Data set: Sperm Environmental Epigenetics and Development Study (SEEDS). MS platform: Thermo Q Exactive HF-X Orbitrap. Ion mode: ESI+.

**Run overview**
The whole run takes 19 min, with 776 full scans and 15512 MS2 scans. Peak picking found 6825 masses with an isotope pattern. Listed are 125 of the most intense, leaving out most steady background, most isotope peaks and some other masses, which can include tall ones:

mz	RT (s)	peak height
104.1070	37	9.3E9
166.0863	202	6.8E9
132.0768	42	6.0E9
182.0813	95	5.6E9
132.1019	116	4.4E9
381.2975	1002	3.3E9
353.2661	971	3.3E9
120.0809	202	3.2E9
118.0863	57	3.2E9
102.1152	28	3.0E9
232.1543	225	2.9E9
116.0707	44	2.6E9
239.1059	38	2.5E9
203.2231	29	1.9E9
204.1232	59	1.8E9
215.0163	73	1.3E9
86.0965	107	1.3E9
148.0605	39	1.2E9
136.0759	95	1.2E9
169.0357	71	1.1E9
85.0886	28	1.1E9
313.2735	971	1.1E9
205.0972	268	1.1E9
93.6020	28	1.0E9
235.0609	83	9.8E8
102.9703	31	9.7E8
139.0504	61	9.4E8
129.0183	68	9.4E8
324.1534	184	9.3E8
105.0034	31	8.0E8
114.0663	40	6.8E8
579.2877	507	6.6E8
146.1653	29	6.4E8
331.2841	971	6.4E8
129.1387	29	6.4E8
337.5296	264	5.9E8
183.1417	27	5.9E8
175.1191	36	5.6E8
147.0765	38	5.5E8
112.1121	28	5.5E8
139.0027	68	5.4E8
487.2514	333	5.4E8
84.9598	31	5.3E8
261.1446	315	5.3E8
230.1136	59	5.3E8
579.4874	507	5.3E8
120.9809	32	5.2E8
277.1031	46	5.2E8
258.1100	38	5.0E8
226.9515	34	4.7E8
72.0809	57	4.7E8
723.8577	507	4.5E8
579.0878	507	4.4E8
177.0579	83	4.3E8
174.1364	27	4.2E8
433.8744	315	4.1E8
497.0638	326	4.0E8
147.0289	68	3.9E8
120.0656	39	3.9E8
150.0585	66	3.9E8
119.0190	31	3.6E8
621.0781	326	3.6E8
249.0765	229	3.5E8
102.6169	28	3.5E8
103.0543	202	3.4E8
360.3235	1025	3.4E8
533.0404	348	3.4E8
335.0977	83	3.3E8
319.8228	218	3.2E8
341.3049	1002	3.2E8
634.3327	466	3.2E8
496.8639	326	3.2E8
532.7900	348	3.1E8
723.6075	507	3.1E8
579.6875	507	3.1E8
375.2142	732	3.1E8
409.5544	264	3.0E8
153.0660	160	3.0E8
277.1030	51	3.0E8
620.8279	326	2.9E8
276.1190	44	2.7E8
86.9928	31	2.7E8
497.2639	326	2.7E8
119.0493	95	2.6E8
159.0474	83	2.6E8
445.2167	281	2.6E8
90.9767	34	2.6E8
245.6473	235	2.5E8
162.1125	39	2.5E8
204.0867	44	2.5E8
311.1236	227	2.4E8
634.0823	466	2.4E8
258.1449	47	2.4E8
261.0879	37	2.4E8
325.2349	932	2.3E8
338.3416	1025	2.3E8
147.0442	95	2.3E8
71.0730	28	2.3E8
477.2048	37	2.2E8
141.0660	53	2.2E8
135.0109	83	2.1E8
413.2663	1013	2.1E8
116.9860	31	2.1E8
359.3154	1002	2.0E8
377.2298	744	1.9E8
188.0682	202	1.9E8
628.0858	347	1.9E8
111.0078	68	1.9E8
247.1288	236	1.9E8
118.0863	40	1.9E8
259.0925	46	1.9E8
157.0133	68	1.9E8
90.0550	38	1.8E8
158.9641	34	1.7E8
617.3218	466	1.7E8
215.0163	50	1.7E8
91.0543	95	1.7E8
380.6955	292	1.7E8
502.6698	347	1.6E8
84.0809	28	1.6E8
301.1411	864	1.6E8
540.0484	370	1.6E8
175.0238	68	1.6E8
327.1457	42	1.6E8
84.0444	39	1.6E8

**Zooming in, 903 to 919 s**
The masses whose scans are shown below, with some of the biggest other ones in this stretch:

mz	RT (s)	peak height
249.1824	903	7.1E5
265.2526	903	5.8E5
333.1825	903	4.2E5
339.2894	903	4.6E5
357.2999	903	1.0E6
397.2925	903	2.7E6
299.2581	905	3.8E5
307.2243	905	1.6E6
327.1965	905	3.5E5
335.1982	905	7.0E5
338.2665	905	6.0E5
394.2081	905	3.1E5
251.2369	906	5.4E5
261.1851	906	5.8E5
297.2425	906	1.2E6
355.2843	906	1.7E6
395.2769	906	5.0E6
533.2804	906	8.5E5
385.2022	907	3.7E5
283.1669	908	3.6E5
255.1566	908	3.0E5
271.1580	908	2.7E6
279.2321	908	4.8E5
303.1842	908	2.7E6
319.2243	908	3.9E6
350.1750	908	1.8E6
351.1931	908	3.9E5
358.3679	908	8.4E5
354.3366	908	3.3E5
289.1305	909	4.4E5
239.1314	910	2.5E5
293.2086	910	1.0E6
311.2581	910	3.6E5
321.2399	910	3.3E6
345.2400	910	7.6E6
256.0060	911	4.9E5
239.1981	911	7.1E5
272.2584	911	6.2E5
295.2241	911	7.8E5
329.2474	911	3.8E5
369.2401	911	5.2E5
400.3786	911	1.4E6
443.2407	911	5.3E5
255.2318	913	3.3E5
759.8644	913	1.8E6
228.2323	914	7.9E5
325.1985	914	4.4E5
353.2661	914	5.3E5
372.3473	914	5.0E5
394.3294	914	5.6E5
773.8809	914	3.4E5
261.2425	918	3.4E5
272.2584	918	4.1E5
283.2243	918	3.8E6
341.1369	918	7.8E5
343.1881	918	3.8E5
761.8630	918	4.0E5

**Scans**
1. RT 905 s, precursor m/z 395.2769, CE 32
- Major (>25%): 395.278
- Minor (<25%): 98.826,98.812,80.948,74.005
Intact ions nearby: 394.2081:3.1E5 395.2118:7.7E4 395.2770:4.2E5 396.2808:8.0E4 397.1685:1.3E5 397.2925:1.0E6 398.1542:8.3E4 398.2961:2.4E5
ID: Ion formula probably C21H40NaO5+. This ion alone may not settle the call.

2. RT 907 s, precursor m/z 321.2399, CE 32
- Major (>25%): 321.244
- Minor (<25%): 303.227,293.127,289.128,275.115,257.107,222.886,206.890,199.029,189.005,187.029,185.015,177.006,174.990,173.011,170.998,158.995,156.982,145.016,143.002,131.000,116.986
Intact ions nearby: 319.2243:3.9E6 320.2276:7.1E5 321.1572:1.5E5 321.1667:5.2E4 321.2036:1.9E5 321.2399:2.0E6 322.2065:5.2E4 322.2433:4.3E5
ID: Formula: undetermined. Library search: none.

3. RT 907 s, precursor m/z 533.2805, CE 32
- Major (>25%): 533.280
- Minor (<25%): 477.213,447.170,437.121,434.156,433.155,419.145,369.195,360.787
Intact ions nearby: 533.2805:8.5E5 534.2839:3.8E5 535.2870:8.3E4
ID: Likely formula C35H36N2O3 ([M+H]+, ion C35H37N2O3+). Estimated probability 0.94. Class: Benzopyrans.
Annotated peaks:
- 433.155: C28H21N2O3+ (loss of C7H16)
- 447.170: C29H23N2O3+ (loss of C6H14)
- 533.280: C35H37N2O3+ (precursor)

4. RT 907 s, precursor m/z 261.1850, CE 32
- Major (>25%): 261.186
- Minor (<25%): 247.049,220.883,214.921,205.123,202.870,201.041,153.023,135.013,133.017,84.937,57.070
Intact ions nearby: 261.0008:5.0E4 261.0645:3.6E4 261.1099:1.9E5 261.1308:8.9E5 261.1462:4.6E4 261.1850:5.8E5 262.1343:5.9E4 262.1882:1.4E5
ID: Composition C17H25O2+; not identified further. A better scan would help confirm this. The spectrum may be mixed.

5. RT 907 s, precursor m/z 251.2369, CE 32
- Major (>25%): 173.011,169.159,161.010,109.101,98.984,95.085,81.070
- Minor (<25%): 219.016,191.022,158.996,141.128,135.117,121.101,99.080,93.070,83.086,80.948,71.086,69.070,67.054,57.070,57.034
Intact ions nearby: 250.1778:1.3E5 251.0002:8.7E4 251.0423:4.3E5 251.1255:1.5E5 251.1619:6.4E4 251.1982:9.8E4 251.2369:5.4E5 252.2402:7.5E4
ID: Small ions: 169.159 C11H21O+, 135.117 C10H15+, 121.101 C9H13+, 109.101 C8H13+, 99.080 C6H11O+, 95.085 C7H11+, 93.070 C7H9+, 83.086 C6H11+, 81.070 C6H9+, 71.086 C5H11+, 69.070 C5H9+, 67.054 C5H7+, 57.070 C4H9+, 57.034 C3H5O+. Formula: undetermined. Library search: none. The spectrum may be mixed.

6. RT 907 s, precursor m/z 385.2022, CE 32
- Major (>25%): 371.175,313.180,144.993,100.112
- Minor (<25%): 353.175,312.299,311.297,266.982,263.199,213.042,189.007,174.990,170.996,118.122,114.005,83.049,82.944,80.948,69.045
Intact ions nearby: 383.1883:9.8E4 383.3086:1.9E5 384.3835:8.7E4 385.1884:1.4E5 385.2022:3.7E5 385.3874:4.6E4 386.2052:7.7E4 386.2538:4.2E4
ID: Small ions: 118.122 C6H16NO+, 100.112 C6H14N+, 83.049 C5H7O+. Formula: undetermined. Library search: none.

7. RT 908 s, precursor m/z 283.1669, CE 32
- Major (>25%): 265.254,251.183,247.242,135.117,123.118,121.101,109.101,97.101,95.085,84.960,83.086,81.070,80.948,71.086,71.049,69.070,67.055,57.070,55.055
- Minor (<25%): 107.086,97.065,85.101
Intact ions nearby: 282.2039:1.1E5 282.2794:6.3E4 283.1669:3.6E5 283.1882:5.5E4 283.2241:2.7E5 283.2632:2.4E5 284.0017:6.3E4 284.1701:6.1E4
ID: Likely formula C17H24O2 ([M+Na]+, ion C17H24NaO2+). This ion alone may not settle the call. Estimated probability 0.89. The spectrum may be mixed.
Annotated peaks:
- 55.055: C4H7+
- 57.070: C4H9+
- 67.055: C5H7+
- 69.070: C5H9+
- 71.049: C4H7O+
- 71.086: C5H11+
- 81.070: C6H9+
- 83.086: C6H11+
- 85.101: C6H13+ (loss of C11H11NaO2)
- 95.085: C7H11+ (loss of C10H13NaO2)
- 97.065: C6H9O+ (loss of C11H15NaO)
- 97.101: C7H13+ (loss of C10H11NaO2)
- 107.086: C8H11+ (loss of C9H13NaO2)
- 109.101: C8H13+ (loss of C9H11NaO2)
- 121.101: C9H13+ (loss of C8H11NaO2)
- 135.117: C10H15+ (loss of C7H9NaO2)

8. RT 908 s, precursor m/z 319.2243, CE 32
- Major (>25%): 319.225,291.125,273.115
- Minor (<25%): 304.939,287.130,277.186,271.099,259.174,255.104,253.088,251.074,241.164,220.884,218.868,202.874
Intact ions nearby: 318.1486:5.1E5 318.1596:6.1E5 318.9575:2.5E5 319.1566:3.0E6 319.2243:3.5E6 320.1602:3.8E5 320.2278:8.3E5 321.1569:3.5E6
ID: Ion formula probably C18H32NaO3+. This ion alone may not settle the call. Some main peaks are unassigned, so the spectrum may be mixed. The spectrum may be mixed.

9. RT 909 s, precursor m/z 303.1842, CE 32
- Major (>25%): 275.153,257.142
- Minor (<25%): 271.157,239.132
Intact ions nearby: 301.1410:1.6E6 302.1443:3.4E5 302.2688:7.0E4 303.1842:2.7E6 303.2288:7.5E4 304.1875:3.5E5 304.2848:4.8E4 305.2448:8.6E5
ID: Likely metal adduct ion. Estimated probability 0.65.

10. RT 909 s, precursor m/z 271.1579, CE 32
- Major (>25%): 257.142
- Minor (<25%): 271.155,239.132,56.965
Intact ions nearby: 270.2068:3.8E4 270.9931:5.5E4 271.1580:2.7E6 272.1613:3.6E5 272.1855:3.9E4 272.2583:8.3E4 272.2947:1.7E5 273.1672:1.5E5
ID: Likely calcium adduct ion: CaC13H27O3+. Estimated probability 0.82.

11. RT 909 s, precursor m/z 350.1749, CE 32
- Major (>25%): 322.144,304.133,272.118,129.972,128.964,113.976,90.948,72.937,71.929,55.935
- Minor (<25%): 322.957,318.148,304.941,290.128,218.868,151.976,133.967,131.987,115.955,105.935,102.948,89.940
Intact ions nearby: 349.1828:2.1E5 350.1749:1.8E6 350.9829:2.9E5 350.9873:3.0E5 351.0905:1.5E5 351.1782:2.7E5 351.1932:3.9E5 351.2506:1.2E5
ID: Likely iron adduct ion: FeC15H34O5+. Estimated probability 0.83.

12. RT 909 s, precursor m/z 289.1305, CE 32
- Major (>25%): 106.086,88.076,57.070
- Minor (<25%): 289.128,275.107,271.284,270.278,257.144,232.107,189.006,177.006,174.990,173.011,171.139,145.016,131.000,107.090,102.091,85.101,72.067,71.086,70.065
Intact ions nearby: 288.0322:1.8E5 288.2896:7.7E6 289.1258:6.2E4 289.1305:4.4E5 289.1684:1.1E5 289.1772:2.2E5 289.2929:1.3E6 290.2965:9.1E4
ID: Small ions: 106.086 C4H12NO2+, 102.091 C5H12NO+, 88.076 C4H10NO+, 85.101 C6H13+, 71.086 C5H11+, 70.065 C4H8N+, 57.070 C4H9+. Formula: undetermined. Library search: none. The spectrum may be mixed.

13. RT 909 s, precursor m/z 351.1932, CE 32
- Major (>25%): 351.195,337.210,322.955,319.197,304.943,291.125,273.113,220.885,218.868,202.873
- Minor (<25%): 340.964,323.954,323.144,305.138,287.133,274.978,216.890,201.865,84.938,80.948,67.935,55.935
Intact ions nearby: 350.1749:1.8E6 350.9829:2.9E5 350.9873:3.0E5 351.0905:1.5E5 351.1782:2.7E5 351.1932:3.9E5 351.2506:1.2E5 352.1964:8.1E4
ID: Ion formula probably C21H28NaO3+. This ion alone may not settle the call. Some main peaks are unassigned, so the spectrum may be mixed. The spectrum may be mixed.

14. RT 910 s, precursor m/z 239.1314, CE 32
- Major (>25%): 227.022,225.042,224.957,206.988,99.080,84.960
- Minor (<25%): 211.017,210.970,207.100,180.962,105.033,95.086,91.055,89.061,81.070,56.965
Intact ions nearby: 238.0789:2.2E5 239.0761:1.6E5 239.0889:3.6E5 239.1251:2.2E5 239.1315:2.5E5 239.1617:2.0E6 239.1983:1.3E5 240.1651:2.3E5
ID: Small ions: 81.070 C6H9+. Formula: undetermined. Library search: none. The spectrum may be mixed.

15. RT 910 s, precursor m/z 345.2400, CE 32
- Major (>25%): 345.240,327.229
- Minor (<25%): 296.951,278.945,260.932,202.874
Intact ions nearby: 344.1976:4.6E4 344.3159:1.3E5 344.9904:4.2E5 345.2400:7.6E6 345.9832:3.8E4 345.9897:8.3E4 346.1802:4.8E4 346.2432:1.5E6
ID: Precursor loses H2O to 327.229. Formula: undetermined. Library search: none.

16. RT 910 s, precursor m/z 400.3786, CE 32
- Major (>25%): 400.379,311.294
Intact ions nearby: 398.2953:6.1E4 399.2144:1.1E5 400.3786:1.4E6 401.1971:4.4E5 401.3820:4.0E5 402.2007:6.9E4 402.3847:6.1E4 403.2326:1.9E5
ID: Likely formula C24H50NO3 ([M]+, ion C24H50NO3+). Estimated probability 0.83.
Annotated peaks:
- 311.294: C20H39O2+ (loss of C4H11NO)
- 400.379: C24H50NO3+ (precursor)
Possible structures for C24H50NO3 [M]+ (probability):
- 2-hydroxyethyl-dimethyl-(2-octadecanoyloxyethyl)azanium, CCCCCCCCCCCCCCCCCC(=O)OCC[N+](C)(C)CCO: 49%
- none of these: 51%

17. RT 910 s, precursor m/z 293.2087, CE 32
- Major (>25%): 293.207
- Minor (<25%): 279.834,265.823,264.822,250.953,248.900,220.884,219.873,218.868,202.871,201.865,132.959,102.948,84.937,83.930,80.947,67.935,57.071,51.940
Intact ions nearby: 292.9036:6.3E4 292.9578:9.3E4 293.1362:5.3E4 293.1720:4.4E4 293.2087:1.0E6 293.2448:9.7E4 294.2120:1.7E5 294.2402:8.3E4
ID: Likely inorganic or metal-containing ion. Estimated probability 0.80.

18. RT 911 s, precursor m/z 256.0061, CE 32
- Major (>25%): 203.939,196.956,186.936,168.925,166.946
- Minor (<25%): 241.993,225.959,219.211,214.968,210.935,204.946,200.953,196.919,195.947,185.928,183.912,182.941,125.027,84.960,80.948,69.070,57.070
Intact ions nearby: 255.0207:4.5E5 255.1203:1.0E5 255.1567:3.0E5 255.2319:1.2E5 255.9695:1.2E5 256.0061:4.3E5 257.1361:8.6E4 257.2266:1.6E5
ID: Likely inorganic or metal-containing ion. Estimated probability 0.80.

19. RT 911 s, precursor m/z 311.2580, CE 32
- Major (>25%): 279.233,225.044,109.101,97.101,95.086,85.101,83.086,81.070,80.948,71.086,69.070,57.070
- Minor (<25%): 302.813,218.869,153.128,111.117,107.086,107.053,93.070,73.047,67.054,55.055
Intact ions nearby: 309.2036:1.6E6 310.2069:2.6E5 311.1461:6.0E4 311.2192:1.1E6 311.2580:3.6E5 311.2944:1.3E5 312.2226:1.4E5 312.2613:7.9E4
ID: Composition C19H35O3+; not identified further. Estimated probability 0.98.
Annotated peaks:
- 55.055: C4H7+
- 57.070: C4H9+
- 67.054: C5H7+
- 69.070: C5H9+
- 71.086: C5H11+
- 81.070: C6H9+
- 83.086: C6H11+
- 85.101: C6H13+
- 93.070: C7H9+
- 95.086: C7H11+
- 97.101: C7H13+
- 107.086: C8H11+
- 109.101: C8H13+
- 111.117: C8H15+
- 153.128: C10H17O+ (loss of C9H18O2)
- 279.233: C18H31O2+ (loss of CH4O)
Possible structures (probability):
- 4-oxo-4-pentadecoxybutanoic acid, CCCCCCCCCCCCCCCOC(=O)CCC(=O)O as [M+H-H2O]+: 6%
- S-Methoprene, COC(C)(C)CCCC(C)CC=CC(C)=CC(=O)OC(C)C as [M+H]+: 4%
- none of these: 90%

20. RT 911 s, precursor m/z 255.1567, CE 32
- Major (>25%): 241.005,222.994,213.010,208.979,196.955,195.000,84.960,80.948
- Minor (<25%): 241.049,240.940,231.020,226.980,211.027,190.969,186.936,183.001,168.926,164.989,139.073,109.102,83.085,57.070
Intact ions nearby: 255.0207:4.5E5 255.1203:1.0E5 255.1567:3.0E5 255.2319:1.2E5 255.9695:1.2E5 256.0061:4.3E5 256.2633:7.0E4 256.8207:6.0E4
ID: Small ions: 83.085 C6H11+, 57.070 C4H9+. Formula: undetermined. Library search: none. The spectrum may be mixed.

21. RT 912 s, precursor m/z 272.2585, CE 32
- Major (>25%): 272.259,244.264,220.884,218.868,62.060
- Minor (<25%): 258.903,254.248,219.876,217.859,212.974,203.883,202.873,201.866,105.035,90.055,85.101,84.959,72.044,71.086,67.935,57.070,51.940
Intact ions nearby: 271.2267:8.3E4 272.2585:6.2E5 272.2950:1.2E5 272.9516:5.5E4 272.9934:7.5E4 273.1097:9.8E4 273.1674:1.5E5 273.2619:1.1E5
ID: [M+H]+ of NAE 14:0, C16H33NO2 (rule-based lipid annotation). The spectrum gives chain length, not branching or attachment site.
Annotated peaks:
- 57.070: C4H9+
- 62.060: C2H8NO+
- 71.086: C5H11+
- 72.044: C3H6NO+
- 85.101: C6H13+ (loss of C10H21NO2)
- 90.055: C3H8NO2+ (loss of C13H26)
- 244.264: C15H34NO+ (loss of CO)
- 254.248: C16H32NO+ (loss of H2O)
- 272.259: C16H34NO2+ (precursor)

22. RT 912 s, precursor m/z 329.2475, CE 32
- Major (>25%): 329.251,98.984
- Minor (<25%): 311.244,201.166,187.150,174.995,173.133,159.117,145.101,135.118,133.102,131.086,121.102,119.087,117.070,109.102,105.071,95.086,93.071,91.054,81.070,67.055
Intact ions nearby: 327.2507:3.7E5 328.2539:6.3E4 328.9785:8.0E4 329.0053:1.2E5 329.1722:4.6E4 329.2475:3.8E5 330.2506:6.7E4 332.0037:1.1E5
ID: Small ions: 173.133 C13H17+, 159.117 C12H15+, 145.101 C11H13+, 131.086 C10H11+, 117.070 C9H9+, 91.054 C7H7+, 81.070 C6H9+, 67.055 C5H7+. Formula: undetermined. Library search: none.

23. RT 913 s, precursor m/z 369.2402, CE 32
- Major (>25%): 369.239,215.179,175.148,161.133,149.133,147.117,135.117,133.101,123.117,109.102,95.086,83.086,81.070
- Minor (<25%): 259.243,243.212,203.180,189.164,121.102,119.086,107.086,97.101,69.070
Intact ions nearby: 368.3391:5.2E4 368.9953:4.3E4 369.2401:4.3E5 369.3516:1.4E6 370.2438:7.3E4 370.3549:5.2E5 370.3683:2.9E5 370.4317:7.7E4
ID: Likely formula C22H34O3 ([M+Na]+, ion C22H34NaO3+). Estimated probability 0.94. Class: Steroids and steroid derivatives.
Annotated peaks:
- 69.070: C5H9+
- 81.070: C6H9+
- 83.086: C6H11+
- 95.086: C7H11+
- 97.101: C7H13+
- 107.086: C8H11+
- 109.102: C8H13+
- 119.086: C9H11+
- 121.102: C9H13+
- 123.117: C9H15+
- 133.101: C10H13+
- 135.117: C10H15+
- 147.117: C11H15+
- 149.133: C11H17+
- 161.133: C12H17+
- 175.148: C13H19+ (loss of C9H15NaO3)
- 189.164: C14H21+ (loss of C8H13NaO3)
- 203.180: C15H23+ (loss of C7H11NaO3)
- 215.179: C16H23+ (loss of C6H11NaO3)
- 243.212: C18H27+ (loss of C4H7NaO3)
- 369.239: C22H34NaO3+ (precursor)
Possible structures for C22H34O3 [M+Na]+ (probability):
- 3Beta-Hydroxy-23,24-Bisnorchol-5-Enic Acid, CC(C(=O)O)C1CCC2C3CC=C4CC(O)CCC4(C)C3CCC12C: 12%
- Androstanolone propionate, CCC(=O)OC1CCC2C3CCC4CC(=O)CCC4(C)C3CCC12C: 7%
- COC(=O)CC1CCC2C3CC=C4CC(O)CCC4(C)C3CCC12C: 5%
- none of these: 76%

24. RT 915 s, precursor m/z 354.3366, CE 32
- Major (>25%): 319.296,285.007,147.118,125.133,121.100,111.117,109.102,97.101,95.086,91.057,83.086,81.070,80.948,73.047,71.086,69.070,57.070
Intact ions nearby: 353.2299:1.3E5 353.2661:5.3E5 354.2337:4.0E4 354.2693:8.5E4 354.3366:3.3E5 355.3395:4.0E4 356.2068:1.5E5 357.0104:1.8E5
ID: Composition C22H44NO2+; not identified further. Estimated probability 1.00.
Annotated peaks:
- 57.070: C4H9+
- 69.070: C5H9+
- 71.086: C5H11+
- 81.070: C6H9+
- 83.086: C6H11+
- 95.086: C7H11+
- 97.101: C7H13+
- 109.102: C8H13+
- 111.117: C8H15+
- 125.133: C9H17+

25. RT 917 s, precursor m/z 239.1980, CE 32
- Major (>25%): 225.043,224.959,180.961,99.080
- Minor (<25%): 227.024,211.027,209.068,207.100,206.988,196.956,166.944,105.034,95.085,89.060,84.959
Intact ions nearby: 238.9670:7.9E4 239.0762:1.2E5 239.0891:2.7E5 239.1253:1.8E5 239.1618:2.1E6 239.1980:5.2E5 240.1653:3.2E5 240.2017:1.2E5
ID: Small ions: 89.060 C4H9O2+. Formula: undetermined. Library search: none. The spectrum may be mixed.

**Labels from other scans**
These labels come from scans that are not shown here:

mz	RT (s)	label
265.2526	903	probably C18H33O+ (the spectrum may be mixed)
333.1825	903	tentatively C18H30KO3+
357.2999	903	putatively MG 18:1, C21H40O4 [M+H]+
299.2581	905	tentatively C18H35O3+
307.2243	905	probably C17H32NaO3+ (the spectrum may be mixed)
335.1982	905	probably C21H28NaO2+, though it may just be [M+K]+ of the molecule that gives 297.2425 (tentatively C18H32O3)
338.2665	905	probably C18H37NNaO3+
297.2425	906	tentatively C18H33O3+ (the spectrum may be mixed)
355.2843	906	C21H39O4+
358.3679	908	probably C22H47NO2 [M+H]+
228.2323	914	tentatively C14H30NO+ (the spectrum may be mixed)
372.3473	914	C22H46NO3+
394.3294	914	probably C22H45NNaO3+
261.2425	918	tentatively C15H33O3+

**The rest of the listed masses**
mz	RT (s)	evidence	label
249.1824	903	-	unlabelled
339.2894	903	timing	probably [M+H-H2O]+ of the molecule that gives 357.2999 (putatively MG 18:1)
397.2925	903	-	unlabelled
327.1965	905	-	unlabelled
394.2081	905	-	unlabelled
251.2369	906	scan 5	unlabelled
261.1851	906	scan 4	probably C17H25O2+ (the spectrum may be mixed)
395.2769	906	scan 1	tentatively C21H40NaO5+
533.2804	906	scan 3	probably C35H36N2O3 [M+H]+
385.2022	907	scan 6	unlabelled
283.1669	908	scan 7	probably C17H24O2 [M+Na]+ (the spectrum may be mixed)
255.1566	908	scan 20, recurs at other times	unlabelled (perhaps background, or a peak's tail)
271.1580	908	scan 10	probably a calcium adduct ion
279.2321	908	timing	probably [M+H-H2O]+ of the molecule that gives 297.2425 (tentatively C18H32O3)
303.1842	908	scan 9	probably a metal adduct ion
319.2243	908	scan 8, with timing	probably [M+Na]+ of the molecule that gives 297.2425 (tentatively C18H32O3)
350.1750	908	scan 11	probably an iron adduct ion
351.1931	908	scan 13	tentatively C21H28NaO3+ (the spectrum may be mixed)
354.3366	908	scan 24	C22H44NO2+
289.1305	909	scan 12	unlabelled
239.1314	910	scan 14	unlabelled
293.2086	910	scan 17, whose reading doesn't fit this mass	unlabelled
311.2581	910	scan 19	C19H35O3+
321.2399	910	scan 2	unlabelled
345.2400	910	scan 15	unlabelled
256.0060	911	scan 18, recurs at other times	probably an inorganic or metal-containing ion (perhaps background, or a peak's tail)
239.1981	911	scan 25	unlabelled
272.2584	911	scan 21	NAE 14:0, C16H33NO2 [M+H]+
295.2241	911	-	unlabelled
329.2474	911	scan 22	unlabelled
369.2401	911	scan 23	probably C22H34O3 [M+Na]+
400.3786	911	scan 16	probably C24H50NO3 [M]+
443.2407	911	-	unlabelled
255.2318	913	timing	probably [M+H-NH3]+ of the molecule that gives 272.2584 (NAE 14:0)
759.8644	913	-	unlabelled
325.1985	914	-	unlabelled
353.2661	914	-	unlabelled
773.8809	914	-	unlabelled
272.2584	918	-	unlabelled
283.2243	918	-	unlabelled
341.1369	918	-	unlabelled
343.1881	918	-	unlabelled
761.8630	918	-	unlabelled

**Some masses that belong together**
- At 903 s, 2 masses probably come from one molecule, putatively MG 18:1 (C21H40O4): 357.2999 [M+H]+ and 339.2894 [M+H-H2O]+.
- At 906 s, 3 masses probably come from one molecule, C18H32O3: 297.2425 [M+H]+, 319.2243 [M+Na]+ and 279.2321 [M+H-H2O]+.
- At 911 s, 2 masses probably come from one molecule, NAE 14:0 (C16H33NO2): 272.2584 [M+H]+ and 255.2318 [M+H-NH3]+.